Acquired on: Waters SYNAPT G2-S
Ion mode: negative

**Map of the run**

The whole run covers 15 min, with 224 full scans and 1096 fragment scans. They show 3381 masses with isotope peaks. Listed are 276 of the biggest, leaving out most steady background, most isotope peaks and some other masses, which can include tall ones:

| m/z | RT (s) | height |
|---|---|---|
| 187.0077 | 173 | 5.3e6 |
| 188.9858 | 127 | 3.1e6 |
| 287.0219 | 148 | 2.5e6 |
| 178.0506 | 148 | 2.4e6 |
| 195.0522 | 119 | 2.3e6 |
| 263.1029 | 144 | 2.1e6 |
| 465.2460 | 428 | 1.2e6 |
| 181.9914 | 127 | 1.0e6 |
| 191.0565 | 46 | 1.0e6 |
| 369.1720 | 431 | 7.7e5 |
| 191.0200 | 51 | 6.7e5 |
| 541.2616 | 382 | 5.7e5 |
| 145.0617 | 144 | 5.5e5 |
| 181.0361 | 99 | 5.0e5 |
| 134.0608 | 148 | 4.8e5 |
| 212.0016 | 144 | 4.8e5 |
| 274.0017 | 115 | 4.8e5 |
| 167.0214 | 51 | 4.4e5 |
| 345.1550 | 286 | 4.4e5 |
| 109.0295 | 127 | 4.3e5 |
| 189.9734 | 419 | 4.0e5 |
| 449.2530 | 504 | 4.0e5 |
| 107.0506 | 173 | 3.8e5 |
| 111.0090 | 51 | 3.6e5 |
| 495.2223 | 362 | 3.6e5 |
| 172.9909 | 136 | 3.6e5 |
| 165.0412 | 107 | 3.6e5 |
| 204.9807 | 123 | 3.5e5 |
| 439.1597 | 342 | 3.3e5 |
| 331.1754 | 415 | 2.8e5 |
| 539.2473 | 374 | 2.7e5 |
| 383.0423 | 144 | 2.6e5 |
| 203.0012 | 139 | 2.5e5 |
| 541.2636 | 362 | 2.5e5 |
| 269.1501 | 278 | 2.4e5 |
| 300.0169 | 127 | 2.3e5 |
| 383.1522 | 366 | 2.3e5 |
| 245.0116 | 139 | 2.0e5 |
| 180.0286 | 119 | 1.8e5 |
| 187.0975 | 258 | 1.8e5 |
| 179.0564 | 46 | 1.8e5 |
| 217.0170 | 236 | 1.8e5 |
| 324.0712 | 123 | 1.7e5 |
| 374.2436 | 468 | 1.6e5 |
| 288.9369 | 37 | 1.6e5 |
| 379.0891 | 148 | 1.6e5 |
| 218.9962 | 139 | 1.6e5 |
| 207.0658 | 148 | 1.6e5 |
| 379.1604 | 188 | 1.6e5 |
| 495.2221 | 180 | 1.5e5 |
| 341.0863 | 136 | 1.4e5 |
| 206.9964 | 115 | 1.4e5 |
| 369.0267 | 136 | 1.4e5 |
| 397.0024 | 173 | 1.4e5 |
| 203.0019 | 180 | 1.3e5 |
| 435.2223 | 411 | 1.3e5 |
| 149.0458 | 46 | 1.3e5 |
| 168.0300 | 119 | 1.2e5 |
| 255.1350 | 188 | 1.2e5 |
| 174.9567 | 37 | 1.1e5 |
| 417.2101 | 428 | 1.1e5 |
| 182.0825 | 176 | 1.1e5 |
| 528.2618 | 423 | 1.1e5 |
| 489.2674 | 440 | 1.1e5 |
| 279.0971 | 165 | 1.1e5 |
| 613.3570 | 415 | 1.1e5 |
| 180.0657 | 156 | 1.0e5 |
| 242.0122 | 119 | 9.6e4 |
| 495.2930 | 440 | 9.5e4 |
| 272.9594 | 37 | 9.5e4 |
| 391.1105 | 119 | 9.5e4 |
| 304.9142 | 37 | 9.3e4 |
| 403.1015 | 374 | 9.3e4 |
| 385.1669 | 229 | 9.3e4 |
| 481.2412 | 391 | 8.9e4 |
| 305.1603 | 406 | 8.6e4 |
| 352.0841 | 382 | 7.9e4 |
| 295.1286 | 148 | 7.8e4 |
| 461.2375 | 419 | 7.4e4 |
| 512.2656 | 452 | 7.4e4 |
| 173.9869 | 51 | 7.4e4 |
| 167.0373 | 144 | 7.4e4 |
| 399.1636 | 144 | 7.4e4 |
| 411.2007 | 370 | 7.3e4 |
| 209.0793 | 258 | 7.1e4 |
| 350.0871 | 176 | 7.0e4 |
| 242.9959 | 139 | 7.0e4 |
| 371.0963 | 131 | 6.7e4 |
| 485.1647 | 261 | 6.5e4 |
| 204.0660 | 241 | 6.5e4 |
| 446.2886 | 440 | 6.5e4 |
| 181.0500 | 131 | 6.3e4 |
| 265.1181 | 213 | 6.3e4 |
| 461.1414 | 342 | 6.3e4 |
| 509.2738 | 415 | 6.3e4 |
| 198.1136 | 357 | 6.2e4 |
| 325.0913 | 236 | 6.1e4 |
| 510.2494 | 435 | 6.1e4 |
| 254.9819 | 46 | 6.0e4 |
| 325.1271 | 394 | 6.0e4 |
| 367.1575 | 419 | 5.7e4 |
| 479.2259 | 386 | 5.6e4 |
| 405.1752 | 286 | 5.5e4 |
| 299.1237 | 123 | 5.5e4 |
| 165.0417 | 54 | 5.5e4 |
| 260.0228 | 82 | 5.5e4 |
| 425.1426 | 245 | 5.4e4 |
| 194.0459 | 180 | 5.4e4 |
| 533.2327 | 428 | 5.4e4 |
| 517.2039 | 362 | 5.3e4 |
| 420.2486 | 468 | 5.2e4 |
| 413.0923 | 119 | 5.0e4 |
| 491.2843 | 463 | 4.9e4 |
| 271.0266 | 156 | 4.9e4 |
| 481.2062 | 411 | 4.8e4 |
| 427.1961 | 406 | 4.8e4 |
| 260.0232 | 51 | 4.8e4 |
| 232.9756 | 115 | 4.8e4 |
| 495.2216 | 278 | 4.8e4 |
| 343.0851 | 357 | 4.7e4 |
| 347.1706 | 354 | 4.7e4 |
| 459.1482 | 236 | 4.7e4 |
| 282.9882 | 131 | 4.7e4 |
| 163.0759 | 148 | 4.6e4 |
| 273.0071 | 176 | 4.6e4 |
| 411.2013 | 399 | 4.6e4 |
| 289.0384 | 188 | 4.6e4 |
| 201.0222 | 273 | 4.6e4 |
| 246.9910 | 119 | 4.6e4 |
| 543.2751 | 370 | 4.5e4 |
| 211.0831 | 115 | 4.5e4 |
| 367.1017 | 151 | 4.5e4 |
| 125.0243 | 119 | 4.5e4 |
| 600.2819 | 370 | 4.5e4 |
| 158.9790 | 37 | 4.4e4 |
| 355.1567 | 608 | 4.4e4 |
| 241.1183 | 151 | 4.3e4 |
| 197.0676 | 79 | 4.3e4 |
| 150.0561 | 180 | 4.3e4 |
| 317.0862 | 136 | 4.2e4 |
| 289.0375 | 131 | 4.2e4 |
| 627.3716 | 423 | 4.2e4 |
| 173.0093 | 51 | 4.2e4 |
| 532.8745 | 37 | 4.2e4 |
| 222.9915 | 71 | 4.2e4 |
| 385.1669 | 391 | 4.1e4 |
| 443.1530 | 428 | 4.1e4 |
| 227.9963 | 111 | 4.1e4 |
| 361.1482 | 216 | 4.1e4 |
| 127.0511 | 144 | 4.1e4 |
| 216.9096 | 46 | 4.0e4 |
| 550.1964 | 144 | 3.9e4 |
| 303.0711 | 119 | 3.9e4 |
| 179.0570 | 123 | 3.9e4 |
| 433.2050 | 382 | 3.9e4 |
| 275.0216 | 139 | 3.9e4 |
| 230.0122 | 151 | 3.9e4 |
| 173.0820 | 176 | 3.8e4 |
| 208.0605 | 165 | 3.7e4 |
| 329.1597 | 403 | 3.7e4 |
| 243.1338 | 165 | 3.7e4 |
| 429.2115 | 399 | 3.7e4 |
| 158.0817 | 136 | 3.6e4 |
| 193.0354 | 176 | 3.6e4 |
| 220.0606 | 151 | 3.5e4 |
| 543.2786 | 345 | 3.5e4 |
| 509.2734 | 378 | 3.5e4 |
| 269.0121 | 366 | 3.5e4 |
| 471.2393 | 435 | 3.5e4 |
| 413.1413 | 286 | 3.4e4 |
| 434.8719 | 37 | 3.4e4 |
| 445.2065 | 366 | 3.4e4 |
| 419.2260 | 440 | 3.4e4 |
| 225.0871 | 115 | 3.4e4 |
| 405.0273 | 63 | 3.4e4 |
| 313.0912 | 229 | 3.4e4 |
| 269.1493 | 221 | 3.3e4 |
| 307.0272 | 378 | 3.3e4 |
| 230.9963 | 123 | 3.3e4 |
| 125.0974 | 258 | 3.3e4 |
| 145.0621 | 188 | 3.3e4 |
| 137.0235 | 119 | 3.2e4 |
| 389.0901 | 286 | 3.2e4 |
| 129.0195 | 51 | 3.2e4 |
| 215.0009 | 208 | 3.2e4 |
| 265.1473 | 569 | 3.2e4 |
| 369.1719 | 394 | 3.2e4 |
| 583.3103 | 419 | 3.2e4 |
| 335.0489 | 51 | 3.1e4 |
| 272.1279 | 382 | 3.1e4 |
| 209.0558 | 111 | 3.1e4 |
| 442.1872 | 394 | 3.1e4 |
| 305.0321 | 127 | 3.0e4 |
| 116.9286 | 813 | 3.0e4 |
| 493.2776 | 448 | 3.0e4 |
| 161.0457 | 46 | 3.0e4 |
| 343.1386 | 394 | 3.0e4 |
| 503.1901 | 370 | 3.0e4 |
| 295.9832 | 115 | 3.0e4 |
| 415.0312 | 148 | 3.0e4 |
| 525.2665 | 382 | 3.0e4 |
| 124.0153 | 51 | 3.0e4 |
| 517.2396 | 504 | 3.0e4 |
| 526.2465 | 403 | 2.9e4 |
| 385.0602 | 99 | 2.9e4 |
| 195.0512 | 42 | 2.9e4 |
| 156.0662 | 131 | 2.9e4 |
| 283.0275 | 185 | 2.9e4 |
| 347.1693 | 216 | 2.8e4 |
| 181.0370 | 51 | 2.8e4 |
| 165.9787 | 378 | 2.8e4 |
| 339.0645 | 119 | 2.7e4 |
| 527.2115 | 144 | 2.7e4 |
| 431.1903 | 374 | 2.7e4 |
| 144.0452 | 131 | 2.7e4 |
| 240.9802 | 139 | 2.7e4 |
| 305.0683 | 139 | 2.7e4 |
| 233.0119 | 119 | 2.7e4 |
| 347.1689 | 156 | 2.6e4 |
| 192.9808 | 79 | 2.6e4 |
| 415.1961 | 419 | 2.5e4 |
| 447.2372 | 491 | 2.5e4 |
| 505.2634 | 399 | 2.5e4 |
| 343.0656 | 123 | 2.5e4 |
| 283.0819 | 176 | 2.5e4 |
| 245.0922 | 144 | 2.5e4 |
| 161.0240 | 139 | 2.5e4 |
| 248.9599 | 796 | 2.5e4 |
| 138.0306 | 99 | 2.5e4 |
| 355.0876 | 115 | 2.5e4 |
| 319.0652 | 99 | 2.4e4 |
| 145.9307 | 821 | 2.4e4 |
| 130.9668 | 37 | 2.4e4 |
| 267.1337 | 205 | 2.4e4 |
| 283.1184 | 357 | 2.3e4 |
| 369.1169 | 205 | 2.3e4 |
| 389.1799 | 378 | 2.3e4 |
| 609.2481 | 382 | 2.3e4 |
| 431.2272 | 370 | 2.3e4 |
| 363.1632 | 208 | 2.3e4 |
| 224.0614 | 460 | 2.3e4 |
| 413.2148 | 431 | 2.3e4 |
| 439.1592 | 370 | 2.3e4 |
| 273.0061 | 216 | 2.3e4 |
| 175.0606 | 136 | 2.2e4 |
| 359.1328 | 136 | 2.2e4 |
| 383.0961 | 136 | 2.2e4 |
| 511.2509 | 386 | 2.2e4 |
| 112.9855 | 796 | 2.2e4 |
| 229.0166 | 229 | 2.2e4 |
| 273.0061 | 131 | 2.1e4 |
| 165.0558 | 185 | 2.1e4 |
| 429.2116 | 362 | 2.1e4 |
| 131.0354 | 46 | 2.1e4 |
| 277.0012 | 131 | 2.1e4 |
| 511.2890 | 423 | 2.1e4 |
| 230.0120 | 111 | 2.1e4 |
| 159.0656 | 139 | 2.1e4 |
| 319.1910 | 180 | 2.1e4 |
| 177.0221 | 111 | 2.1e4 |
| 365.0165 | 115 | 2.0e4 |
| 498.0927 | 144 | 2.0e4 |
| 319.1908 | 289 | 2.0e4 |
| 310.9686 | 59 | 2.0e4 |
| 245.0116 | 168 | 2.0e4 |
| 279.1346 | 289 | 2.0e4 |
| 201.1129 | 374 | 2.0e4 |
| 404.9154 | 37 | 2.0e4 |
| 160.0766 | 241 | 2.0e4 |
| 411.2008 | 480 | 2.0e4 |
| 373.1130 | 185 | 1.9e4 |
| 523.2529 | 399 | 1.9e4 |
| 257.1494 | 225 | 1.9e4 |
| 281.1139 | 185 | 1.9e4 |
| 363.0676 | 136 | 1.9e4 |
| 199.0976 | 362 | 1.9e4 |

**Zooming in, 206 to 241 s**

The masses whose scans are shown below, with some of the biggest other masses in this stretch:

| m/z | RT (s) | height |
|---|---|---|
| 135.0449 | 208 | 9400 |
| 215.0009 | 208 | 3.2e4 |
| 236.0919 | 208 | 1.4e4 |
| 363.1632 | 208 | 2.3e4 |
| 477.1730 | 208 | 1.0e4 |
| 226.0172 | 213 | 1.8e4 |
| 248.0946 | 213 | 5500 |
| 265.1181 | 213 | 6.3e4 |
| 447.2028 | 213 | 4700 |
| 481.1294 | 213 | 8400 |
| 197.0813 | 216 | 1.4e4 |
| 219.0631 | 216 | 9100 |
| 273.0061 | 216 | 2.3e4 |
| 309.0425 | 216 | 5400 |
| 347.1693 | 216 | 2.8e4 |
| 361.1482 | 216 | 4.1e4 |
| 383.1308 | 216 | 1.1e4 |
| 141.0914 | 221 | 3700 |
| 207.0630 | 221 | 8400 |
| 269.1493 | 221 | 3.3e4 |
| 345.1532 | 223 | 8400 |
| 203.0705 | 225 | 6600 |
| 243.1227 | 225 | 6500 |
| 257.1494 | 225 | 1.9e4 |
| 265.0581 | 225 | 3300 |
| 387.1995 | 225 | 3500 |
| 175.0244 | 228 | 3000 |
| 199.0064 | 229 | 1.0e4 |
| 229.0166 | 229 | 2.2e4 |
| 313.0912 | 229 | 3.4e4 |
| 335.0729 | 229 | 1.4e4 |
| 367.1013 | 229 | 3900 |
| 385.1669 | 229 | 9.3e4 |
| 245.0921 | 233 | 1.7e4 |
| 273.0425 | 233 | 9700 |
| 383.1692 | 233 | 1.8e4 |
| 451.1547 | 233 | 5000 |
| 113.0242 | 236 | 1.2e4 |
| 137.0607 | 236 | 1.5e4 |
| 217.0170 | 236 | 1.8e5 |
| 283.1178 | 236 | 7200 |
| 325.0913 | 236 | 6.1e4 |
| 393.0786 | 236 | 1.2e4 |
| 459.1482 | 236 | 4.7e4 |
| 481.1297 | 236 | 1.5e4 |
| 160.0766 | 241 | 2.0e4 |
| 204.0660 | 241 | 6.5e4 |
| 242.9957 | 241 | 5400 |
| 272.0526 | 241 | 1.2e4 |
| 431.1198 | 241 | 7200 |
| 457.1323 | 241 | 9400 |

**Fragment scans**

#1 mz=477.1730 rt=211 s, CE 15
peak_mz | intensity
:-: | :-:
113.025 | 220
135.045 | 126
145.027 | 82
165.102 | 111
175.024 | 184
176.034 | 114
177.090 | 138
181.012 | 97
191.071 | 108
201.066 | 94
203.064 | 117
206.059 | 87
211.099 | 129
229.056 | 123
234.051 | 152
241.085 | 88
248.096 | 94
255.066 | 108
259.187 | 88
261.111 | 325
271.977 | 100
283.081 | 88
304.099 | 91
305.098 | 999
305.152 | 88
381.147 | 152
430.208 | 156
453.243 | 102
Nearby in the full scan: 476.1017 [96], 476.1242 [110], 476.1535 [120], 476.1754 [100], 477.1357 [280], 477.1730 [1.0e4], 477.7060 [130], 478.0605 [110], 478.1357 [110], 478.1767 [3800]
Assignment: No confident match or formula.

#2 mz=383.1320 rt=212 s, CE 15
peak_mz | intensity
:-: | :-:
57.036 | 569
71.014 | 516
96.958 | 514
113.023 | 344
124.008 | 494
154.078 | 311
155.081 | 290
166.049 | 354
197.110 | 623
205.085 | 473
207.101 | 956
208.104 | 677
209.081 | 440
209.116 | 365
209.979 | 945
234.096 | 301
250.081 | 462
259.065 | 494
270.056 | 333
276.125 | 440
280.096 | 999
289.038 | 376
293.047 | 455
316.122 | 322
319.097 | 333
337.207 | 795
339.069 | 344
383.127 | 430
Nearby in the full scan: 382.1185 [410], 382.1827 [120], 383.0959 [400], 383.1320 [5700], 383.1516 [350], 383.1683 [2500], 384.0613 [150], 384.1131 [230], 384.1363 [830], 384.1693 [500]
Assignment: Composition C16H24NaO9-; not identified further. This ion alone may not settle the call.
Peak assignments: 339.069 = C13H16NaO9- loss of C3H8; 209.116 = C10H18NaO3-; 207.101 = C10H16NaO3-; 205.085 = C10H14NaO3-; 71.014 = C3H3O2-; 57.036 = C3H5O-

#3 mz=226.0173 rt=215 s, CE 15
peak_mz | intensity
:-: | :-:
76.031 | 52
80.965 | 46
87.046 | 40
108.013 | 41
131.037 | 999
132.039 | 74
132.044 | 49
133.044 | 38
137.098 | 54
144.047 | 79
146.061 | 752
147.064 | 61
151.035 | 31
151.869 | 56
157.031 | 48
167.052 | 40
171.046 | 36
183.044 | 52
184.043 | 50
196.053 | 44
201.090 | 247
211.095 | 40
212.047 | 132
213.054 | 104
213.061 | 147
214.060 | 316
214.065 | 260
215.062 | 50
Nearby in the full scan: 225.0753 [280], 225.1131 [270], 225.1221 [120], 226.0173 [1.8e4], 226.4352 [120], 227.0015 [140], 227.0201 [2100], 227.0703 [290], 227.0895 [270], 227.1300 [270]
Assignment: Likely formula C9H9NO4S ([M-H]-, ion C9H8NO4S-). A better scan would help confirm this.
Peak assignments: 146.061 = C9H8NO- loss of SO3; 144.047 = C9H6NO- loss of H2O3S; 80.965 = HO3S-
Ranked candidates for C9H9NO4S [M-H]-: Cn1ccc2cc(OS(=O)(=O)O)ccc21 (in silico): 7%; Cn1cc(OS(=O)(=O)O)c2ccccc21 (in silico): 3%; not listed: 90%

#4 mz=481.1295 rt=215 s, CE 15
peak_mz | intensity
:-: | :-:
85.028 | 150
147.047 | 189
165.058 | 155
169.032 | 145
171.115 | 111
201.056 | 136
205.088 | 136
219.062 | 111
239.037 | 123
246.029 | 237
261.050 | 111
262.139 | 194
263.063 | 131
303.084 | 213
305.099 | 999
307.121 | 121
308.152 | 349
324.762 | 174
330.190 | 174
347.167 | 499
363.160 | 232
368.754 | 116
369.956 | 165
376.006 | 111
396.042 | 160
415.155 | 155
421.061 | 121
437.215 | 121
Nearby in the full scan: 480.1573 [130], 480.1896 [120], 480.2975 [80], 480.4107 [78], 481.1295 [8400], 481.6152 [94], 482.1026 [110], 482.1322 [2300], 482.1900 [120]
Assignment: Tentative composition C20H26NaO12-. This ion alone may not settle the call.

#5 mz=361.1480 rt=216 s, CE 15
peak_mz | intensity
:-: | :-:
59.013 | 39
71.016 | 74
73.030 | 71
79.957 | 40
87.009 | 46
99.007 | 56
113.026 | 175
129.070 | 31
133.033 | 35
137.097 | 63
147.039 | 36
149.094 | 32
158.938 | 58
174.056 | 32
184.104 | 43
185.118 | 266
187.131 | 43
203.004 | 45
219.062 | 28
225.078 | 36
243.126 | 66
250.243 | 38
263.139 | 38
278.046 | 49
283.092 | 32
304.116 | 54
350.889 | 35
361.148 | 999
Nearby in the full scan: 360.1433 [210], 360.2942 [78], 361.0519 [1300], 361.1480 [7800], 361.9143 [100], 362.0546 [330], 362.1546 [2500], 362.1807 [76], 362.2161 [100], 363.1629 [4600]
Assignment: Likely formula C16H26O9 ([M-H]-, ion C16H25O9-). A better scan would help confirm this.
Peak assignments: 361.148 = C16H25O9- precursor; 243.126 = C12H19O5-; 225.078 = C11H13O5-; 185.118 = C10H17O3-; 137.097 = C9H13O-; 113.026 = C5H5O3-; 99.007 = C4H3O3-; 87.009 = C3H3O3-; 73.030 = C3H5O2-; 59.013 = C2H3O2-

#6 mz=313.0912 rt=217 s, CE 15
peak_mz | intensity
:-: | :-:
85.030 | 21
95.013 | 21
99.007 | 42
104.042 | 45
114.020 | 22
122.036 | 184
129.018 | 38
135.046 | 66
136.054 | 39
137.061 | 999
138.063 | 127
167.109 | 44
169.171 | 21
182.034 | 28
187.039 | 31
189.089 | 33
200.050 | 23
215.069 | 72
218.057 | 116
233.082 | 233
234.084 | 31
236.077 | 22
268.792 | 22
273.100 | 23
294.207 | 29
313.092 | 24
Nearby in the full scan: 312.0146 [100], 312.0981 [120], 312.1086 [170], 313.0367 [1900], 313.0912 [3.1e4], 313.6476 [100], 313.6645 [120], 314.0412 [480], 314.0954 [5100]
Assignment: Tentative composition C14H17O8-. A better scan would help confirm this.
Peak assignments: 313.092 = C14H17O8- precursor; 233.082 = C13H13O4- loss of CH4O4; 167.109 = C10H15O2-; 137.061 = C8H9O2-; 135.046 = C8H7O2-

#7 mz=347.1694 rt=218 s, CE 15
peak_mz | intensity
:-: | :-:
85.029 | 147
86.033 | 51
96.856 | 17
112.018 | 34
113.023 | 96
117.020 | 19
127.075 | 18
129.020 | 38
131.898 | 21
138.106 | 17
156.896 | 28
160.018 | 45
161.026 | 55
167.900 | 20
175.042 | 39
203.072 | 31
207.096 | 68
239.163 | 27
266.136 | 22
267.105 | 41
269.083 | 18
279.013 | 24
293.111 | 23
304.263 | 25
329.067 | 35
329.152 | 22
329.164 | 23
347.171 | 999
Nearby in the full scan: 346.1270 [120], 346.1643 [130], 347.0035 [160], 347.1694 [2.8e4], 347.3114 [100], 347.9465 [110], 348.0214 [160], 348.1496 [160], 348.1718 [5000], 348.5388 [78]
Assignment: Unknown.

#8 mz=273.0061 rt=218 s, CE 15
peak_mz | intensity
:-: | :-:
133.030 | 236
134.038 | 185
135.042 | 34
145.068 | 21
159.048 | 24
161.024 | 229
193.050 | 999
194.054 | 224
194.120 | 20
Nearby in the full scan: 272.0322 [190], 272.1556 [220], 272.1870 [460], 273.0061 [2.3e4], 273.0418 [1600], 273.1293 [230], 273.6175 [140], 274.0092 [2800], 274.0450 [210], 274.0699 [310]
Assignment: Likely formula C10H10O7S ([M-H]-, ion C10H9O7S-). A better scan would help confirm this.
Peak assignments: 193.050 = C10H9O4- loss of SO3; 161.024 = C9H5O3-; 133.030 = C8H5O2-
Ranked candidates for C10H10O7S [M-H]-: ferulic acid 4-sulfate, COc1cc(C=CC(=O)O)ccc1OS(=O)(=O)O: 5%; methyl 3-(4-hydroxy-3-sulfooxyphenyl)prop-2-enoate, COC(=O)C=Cc1ccc(O)c(OS(=O)(=O)O)c1: 5%; not listed: 90%

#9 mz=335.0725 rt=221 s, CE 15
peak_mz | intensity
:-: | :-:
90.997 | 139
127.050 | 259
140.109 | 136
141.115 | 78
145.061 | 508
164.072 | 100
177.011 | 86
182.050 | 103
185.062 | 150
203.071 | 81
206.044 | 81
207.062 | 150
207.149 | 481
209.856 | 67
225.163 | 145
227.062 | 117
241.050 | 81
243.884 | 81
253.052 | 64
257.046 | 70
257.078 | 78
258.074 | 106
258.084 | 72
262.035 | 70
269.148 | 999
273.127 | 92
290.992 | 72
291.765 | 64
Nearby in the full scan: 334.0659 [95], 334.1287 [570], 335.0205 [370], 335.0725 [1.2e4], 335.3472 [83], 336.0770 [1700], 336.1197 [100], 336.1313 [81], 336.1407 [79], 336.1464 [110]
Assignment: Tentative composition C14H16NaO8-. This ion alone may not settle the call. Much of the strong signal is not assigned to this ion.

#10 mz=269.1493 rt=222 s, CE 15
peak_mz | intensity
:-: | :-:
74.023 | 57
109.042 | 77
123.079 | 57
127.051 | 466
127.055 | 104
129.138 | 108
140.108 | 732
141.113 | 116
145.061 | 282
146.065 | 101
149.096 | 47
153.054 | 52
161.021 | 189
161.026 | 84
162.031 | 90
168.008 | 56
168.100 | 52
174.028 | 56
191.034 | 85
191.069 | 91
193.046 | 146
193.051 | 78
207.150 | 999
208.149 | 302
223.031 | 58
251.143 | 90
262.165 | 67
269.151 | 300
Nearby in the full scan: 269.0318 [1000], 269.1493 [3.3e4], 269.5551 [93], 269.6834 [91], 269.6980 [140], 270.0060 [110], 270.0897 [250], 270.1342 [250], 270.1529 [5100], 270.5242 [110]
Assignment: Likely formula C13H22N2O4 ([M-H]-, ion C13H21N2O4-). Likely class: Carboxylic acids and derivatives. A better scan would help confirm this.
Peak assignments: 269.151 = C13H21N2O4- precursor; 207.150 = C12H19N2O- loss of CH2O3; 149.096 = C10H13O-; 145.061 = C5H9N2O3-; 140.108 = C8H14NO-; 127.055 = C10H7-; 127.051 = C5H7N2O2-; 123.079 = C3H11N2O3-; 109.042 = C5H5N2O-

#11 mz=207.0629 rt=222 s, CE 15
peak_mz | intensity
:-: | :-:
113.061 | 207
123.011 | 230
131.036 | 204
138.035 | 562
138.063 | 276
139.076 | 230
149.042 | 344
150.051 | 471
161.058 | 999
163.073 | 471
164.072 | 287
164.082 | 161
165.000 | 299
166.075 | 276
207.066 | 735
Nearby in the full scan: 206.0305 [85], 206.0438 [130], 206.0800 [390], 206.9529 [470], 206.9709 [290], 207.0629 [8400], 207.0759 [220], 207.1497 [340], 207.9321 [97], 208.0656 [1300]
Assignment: Precursor loses CO2 to 163.073, CH2O2 to 161.058.

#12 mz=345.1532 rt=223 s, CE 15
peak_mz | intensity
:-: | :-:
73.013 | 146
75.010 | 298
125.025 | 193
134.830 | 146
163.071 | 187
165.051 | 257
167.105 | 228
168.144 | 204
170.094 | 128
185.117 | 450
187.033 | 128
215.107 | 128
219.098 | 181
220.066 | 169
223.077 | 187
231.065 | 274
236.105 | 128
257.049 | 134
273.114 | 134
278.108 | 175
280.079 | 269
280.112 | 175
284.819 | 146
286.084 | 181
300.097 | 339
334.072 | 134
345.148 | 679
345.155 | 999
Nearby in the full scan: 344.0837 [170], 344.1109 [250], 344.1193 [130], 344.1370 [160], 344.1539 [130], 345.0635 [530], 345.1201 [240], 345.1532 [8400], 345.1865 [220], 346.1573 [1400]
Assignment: Tentative composition C16H25O8-. A better scan would help confirm this.

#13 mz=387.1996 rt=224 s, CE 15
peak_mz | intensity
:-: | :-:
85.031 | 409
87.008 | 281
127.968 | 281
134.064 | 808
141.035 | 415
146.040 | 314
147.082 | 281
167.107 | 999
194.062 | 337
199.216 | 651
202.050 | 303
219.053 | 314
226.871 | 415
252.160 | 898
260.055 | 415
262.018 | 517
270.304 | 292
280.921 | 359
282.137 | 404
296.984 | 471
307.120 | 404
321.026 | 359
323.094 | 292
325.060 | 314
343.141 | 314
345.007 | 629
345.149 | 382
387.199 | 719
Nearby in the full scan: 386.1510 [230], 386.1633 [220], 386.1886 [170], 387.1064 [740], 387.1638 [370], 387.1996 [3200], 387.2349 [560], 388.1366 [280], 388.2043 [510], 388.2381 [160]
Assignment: Tentative composition C19H31O8-. A better scan would help confirm this. Much of the strong signal is not assigned to this ion.

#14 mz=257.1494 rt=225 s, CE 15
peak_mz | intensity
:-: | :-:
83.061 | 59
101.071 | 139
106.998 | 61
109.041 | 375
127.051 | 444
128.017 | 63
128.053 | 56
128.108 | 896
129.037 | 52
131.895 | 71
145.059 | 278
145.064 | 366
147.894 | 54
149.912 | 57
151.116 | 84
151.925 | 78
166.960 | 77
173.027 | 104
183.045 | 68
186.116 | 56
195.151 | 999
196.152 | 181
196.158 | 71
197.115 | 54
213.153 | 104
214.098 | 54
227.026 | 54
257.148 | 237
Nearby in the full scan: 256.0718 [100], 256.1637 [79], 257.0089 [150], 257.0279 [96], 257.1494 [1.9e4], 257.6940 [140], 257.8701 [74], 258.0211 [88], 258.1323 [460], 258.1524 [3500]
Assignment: Tentative composition C12H21N2O4-. Likely class: Carboxylic acids and derivatives.
Peak assignments: 257.148 = C12H21N2O4- precursor; 195.151 = C11H19N2O- loss of CH2O3; 128.108 = C7H14NO-; 127.051 = C5H7N2O2-; 109.041 = C5H5N2O-; 101.071 = C4H9N2O-; 83.061 = C4H7N2-
Ranked candidates for C12H22N2O4 [M-H]-: Gln-C7:0, CCCCCCC(=O)NC(CCC(N)=O)C(=O)O: 21%; 5-amino-2-(2,4-dimethylpentanoylamino)-5-oxopentanoic acid, CC(C)CC(C)C(=O)NC(CCC(N)=O)C(=O)O: 7%; 4-methylhexanoylglutamine, CCC(C)CCC(=O)NC(CCC(N)=O)C(=O)O: 6%; not listed: 66%

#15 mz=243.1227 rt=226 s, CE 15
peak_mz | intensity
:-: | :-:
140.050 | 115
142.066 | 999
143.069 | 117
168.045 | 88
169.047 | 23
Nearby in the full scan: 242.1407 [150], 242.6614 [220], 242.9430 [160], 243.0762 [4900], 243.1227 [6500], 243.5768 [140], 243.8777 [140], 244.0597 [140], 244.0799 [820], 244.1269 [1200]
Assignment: Composition C12H19O5-; not identified further. A better scan would help confirm this. Much of the strong signal is not assigned to this ion. The spectrum may be mixed.

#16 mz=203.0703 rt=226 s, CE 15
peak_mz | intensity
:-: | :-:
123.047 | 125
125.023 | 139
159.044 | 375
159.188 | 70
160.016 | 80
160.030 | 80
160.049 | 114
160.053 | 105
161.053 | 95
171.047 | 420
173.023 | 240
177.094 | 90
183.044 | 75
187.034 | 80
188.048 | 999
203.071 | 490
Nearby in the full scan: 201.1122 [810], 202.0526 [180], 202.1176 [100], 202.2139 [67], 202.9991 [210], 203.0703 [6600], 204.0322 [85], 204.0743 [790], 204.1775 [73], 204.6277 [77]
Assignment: Tentative composition C12H11O3-.
Peak assignments: 203.071 = C12H11O3- precursor; 159.044 = C10H7O2- loss of C2H4O; 123.047 = C7H7O2- loss of C5H4O

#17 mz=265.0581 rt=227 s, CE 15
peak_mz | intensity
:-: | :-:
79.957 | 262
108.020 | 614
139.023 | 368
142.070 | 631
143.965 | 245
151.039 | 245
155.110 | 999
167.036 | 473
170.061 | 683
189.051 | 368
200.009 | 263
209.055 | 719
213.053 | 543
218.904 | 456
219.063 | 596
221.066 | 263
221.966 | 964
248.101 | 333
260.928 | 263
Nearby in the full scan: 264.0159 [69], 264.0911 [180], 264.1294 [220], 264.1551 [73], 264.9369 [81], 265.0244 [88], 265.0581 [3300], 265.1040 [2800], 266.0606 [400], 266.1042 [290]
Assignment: Composition C13H10N2NaO3-; not identified further. This ion alone may not settle the call. Much of the strong signal is not assigned to this ion. The spectrum may be mixed.

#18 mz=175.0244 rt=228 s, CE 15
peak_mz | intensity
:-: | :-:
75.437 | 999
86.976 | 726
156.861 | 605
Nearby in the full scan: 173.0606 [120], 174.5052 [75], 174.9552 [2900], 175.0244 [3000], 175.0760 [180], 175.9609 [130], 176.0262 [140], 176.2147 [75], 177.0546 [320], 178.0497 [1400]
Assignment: Tentative composition C6H7O6-. May be an in-source fragment. Much of the strong signal is not assigned to this ion. The spectrum may be mixed.

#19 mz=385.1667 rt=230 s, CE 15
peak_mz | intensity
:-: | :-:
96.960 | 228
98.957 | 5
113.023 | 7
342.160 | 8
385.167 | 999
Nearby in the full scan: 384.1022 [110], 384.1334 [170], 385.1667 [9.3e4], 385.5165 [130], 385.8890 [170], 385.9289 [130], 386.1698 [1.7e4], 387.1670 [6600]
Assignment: Likely formula C19H30O6S ([M-H]-, ion C19H29O6S-). Likely class: Steroids and steroid derivatives. A better scan would help confirm this.
Peak assignments: 385.167 = C19H29O6S- precursor; 96.960 = HO4S-
Ranked candidates for C19H30O6S [M-H]-: CC12CCC(OS(=O)(=O)O)CC1=CCC1C2CCC2(C)C(O)C(O)CC12: 9%; CC12CCC3C(CCC4C(O)C(OS(=O)(=O)O)CCC43C)C1CCC2=O: 7%; 11-beta-Hydroxyandrosterone-3-sulfate, CC12CC(O)C3C(CCC4CC(OS(=O)(=O)O)CCC43C)C1CCC2=O: 7%; CC12CCC(O)CC1=CC(O)C1C2CCC2(C)C(OS(=O)(=O)O)CCC12: 3%; not listed: 74%

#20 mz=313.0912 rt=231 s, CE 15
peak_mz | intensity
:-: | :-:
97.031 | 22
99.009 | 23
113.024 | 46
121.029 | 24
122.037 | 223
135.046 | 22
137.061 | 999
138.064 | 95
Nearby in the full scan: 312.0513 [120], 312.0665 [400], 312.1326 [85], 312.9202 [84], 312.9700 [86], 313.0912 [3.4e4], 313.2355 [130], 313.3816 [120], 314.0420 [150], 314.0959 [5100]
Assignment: Tentative composition C14H17O8-. A better scan would help confirm this.
Peak assignments: 137.061 = C8H9O2-; 113.024 = C5H5O3-

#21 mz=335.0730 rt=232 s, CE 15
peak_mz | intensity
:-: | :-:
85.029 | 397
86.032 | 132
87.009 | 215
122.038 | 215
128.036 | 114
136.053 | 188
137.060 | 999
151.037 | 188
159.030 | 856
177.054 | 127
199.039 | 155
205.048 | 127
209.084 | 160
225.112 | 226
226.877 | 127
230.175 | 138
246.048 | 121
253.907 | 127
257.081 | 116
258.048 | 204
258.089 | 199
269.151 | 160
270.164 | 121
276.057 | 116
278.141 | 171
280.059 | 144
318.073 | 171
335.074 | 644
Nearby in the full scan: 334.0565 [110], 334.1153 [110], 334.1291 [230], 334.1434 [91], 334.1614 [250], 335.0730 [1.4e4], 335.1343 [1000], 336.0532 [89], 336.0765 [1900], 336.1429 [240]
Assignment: Tentative composition C14H16NaO8-. This ion alone may not settle the call.
Peak assignments: 335.074 = C14H16NaO8- precursor; 257.081 = C13H14NaO4- loss of CH2O4; 209.084 = C11H13O4-; 205.048 = C9H10NaO4-; 177.054 = C8H10NaO3-; 159.030 = C6H7O5-; 151.037 = C6H8NaO3-; 87.009 = C3H3O3-; 85.029 = C4H5O2-

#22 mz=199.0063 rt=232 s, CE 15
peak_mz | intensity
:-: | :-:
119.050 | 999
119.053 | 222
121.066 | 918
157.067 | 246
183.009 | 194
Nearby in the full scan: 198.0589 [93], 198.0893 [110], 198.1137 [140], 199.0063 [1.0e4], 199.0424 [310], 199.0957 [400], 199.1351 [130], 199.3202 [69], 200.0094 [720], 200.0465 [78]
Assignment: Tentative composition C8H7O4S-. A better scan would help confirm this. Much of the strong signal is not assigned to this ion.

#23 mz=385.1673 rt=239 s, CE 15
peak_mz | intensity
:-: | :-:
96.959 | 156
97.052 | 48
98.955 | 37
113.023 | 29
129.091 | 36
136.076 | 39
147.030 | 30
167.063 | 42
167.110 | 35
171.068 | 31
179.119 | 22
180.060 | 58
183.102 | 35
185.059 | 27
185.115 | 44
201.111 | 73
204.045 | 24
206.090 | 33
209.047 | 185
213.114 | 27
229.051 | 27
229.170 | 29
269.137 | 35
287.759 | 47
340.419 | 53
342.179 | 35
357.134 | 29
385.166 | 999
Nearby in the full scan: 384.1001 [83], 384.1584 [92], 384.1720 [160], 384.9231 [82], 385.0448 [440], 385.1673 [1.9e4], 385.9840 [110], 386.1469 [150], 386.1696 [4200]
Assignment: Composition C19H29O6S-; not identified further. A better scan would help confirm this.

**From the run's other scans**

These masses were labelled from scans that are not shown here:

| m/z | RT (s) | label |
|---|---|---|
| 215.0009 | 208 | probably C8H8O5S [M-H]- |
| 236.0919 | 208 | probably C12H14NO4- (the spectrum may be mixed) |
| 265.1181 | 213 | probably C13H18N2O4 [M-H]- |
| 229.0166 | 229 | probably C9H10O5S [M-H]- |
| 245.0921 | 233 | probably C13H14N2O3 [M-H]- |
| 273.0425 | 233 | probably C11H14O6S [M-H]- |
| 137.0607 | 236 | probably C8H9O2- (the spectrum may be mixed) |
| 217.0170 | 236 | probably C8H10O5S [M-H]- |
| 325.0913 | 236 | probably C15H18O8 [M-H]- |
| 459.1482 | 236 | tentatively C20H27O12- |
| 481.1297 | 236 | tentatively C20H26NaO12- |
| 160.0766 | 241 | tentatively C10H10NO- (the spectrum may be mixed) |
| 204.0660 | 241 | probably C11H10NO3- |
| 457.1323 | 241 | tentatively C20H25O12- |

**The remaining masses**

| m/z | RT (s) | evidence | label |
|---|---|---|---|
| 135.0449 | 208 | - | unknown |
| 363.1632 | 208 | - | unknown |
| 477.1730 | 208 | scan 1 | unknown |
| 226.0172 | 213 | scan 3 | probably C9H9NO4S [M-H]- |
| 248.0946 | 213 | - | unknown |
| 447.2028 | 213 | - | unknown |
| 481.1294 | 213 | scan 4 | tentatively C20H26NaO12- |
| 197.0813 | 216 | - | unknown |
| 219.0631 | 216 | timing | probably an in-source fragment of the molecule that gives 481.1294 (tentatively C20H26NaO12-) |
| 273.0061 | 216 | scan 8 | probably C10H10O7S [M-H]- |
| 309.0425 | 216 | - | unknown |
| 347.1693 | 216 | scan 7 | unknown |
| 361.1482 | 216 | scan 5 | probably C16H26O9 [M-H]- |
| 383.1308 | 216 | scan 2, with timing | probably [M+Na-2H]- of the molecule that gives 361.1482 (C16H26O9) |
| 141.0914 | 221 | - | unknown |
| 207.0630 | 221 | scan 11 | unknown |
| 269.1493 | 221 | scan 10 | probably C13H22N2O4 [M-H]- |
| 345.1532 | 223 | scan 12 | tentatively C16H25O8- |
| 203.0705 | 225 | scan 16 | tentatively C12H11O3- |
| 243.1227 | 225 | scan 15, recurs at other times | probably C12H19O5- (the spectrum may be mixed) (perhaps background, or a peak's tail) |
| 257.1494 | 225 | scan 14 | tentatively C12H21N2O4- |
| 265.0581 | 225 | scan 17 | probably C13H10N2NaO3- (the spectrum may be mixed) |
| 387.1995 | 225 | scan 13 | tentatively C19H31O8- (the spectrum may be mixed) |
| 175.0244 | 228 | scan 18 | tentatively C6H7O6- (the spectrum may be mixed) |
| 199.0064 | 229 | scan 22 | tentatively C8H7O4S- (the spectrum may be mixed) |
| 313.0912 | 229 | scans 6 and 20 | tentatively C14H17O8- |
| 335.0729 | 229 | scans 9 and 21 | tentatively C14H16NaO8- (the spectrum may be mixed) |
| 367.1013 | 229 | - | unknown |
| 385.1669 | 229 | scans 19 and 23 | probably C19H30O6S [M-H]- |
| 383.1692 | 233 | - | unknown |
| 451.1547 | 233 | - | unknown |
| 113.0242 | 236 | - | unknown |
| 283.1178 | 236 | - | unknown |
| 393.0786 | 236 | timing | probably [M-H+HCOONa]- of the molecule that gives 325.0913 (C15H18O8) |
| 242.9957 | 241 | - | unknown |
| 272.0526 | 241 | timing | probably [M-H+HCOONa]- of the molecule that gives 204.0660 (C11H11NO3) |
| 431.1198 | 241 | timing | probably [2M+Na-2H]- of the molecule that gives 204.0660 (C11H11NO3) |

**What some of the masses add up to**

- At 216 s, 2 masses probably come from one molecule, C16H26O9: 361.1482 [M-H]- and 383.1308 [M+Na-2H]-.
- At 236 s, 2 masses probably come from one molecule, C15H18O8: 325.0913 [M-H]- and 393.0786 [M-H+HCOONa]-.
- At 241 s, 3 masses probably come from one molecule, C11H11NO3: 204.0660 [M-H]-, 272.0526 [M-H+HCOONa]- and 431.1198 [2M+Na-2H]-.